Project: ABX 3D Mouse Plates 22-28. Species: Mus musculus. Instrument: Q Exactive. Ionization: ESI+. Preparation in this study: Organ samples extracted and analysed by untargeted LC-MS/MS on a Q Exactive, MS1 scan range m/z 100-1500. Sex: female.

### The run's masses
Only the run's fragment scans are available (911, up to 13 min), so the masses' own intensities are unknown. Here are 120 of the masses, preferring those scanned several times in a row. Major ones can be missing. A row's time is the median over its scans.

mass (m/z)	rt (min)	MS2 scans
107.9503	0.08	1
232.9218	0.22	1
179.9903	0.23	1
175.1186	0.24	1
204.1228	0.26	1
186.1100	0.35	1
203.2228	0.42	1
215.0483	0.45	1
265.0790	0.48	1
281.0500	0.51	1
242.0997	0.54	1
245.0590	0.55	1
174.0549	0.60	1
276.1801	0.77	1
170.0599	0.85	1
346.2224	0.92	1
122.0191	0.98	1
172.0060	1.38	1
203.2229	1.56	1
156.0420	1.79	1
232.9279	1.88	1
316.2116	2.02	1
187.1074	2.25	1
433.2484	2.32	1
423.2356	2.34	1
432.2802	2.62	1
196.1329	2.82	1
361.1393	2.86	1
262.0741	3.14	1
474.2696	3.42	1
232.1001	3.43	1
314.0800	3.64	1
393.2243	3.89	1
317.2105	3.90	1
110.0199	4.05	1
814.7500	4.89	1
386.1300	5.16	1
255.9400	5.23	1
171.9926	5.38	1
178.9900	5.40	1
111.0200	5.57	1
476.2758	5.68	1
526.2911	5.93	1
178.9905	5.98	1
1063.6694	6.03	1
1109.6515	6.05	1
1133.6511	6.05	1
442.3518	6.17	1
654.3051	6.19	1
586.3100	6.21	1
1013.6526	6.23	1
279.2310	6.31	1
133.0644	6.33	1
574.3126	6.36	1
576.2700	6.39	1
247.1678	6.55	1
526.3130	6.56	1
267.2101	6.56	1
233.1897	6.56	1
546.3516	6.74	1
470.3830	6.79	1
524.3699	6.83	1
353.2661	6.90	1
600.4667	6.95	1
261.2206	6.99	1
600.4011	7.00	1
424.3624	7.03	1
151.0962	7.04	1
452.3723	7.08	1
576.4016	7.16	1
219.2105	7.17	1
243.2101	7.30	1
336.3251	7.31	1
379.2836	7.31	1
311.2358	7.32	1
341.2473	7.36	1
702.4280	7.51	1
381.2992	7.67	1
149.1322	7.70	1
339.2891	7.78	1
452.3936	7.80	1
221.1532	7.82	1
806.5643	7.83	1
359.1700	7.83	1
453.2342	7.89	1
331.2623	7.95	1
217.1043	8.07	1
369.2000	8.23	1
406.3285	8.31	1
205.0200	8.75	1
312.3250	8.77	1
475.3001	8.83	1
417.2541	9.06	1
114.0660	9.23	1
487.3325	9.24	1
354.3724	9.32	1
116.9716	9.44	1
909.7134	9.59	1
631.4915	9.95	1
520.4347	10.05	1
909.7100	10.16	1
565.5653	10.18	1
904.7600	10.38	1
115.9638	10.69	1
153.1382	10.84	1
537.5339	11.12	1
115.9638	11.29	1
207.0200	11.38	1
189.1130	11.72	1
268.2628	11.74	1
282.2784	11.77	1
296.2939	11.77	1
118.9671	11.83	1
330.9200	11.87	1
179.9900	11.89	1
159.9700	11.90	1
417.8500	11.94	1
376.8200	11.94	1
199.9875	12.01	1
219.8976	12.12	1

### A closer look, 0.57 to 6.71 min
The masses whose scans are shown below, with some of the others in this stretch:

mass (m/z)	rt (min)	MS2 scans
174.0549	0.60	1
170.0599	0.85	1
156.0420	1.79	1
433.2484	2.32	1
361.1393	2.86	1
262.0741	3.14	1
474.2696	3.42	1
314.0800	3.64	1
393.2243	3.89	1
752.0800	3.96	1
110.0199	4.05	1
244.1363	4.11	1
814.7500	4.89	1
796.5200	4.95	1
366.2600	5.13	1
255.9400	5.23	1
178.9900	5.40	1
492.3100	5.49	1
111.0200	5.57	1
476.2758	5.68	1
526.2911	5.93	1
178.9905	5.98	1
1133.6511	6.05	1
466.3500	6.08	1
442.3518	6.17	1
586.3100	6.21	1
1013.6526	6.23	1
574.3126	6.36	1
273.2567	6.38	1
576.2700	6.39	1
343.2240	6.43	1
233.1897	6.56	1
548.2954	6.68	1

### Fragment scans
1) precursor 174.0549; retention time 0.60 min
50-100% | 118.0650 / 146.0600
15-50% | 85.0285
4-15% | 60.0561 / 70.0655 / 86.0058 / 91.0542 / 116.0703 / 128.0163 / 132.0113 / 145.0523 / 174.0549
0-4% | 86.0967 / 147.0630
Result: Ion formula C10H8NO2+; adduct and structure open. Estimated probability 1.00.

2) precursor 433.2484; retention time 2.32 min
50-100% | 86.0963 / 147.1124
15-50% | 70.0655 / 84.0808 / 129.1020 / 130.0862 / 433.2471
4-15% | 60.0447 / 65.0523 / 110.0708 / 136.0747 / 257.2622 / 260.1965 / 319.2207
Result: Likely formula C19H36N4O5S ([M+H]+, ion C19H37N4O5S+). Estimated probability 0.90.

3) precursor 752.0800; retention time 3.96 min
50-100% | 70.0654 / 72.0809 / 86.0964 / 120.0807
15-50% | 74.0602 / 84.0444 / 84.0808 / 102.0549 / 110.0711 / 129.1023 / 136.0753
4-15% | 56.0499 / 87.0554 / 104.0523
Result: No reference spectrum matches. No confident formula. By mass alone: 129.1023 C6H13N2O+, 120.0807 C8H10N+, 86.0964 C5H12N+, 72.0809 C4H10N+, 70.0654 C4H8N+. Commonly read as 120.0807 (phenylalanine immonium), 86.0964 (leucine or isoleucine immonium), 70.0654 (proline immonium), though other structures fit.

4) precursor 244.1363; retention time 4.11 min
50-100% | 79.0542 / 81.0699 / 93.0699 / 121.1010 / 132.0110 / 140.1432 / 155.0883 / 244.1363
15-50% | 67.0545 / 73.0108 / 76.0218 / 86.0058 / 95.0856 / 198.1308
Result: Ion formula C12H22NO2S+; adduct and structure open. Estimated probability 0.98.

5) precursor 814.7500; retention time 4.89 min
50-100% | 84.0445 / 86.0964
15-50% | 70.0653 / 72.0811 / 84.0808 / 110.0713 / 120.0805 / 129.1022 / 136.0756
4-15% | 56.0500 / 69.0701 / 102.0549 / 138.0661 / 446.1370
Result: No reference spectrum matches. No confident formula. By mass alone: 86.0964 C5H12N+, 84.0808 C5H10N+, 84.0445 C4H6NO+, 72.0811 C4H10N+, 70.0653 C4H8N+. Commonly read as 86.0964 (leucine or isoleucine immonium), 84.0808 (lysine or pipecolate immonium), 84.0445 (glutamate or glutamine fragment), though other structures fit.

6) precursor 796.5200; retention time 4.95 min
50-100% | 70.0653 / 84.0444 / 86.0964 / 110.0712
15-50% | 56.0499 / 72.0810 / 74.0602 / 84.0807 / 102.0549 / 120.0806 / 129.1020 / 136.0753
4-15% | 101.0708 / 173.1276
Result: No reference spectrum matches. No confident formula. By mass alone: 110.0712 C5H8N3+, 86.0964 C5H12N+, 84.0807 C5H10N+, 84.0444 C4H6NO+, 70.0653 C4H8N+. Commonly read as 110.0712 (histidine immonium), 86.0964 (leucine or isoleucine immonium), 84.0807 (lysine or pipecolate immonium), though other structures fit.

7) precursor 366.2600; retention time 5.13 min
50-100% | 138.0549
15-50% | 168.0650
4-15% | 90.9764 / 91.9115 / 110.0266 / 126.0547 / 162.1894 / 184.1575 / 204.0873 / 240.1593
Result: Ion formula C19H37NNaO4+; adduct and structure open. This ion alone may not settle the call. Estimated probability 0.95.

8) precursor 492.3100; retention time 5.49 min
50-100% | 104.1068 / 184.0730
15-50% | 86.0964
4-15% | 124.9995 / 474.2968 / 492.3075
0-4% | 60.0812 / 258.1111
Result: Level 3: LPC 16:2 | C24H46NO7P | [M+H]+. The chain is known only by its carbons and double bonds.

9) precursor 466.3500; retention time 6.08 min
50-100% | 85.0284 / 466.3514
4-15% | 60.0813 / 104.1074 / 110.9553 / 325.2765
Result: Fragments are those of a acylcarnitine. Mass fits CAR 20:3;O, C27H47NO5, as [M+H]+.

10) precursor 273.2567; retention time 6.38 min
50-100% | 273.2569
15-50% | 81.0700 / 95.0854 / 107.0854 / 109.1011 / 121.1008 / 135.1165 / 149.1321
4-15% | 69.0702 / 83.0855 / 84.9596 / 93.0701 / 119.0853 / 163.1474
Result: Precursor ion composition C20H33+; no structure assigned.

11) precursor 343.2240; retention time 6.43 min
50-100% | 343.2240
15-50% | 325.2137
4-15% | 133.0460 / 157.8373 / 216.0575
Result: Ion formula C20H32NaO3+; adduct and structure open. Estimated probability 0.94.
Candidates for C20H32O3 [M+Na]+, with the chance of each:
- C=CC(C)(O)CCC1C(=C)CCC2C(C)(C(=O)O)CCCC12C (0.11)
- other (0.89)

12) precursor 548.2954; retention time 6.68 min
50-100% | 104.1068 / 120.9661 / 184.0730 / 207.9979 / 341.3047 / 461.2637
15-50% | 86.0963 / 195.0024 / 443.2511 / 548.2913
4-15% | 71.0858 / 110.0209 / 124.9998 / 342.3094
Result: Ion formula C24H48NNaO9P+; adduct and structure open. Estimated probability 0.93.

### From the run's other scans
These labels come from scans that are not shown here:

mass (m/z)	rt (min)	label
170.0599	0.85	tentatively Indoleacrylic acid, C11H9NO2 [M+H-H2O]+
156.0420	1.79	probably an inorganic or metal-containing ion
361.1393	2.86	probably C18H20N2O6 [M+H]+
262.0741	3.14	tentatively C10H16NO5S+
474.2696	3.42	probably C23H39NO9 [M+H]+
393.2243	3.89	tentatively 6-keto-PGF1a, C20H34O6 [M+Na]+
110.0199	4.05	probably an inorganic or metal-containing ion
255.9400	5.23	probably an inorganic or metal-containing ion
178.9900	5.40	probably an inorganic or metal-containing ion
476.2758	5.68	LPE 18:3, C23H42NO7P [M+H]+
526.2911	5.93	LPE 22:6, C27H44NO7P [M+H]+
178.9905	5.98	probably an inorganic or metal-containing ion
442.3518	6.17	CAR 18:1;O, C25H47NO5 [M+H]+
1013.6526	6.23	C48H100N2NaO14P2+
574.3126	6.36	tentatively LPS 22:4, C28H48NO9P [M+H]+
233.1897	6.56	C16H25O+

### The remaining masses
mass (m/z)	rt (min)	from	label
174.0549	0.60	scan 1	C10H8NO2+
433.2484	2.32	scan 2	probably C19H36N4O5S [M+H]+
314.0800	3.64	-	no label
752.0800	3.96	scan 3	no label
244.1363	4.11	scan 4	C12H22NO2S+
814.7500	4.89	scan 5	no label
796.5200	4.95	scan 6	no label
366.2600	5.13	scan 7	probably C19H37NNaO4+
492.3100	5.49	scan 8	LPC 16:2, C24H46NO7P [M+H]+
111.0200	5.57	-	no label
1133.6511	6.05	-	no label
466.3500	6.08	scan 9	CAR 20:3;O, C27H47NO5 [M+H]+
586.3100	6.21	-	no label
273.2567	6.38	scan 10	C20H33+
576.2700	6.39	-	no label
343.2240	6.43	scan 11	C20H32NaO3+
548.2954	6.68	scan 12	C24H48NNaO9P+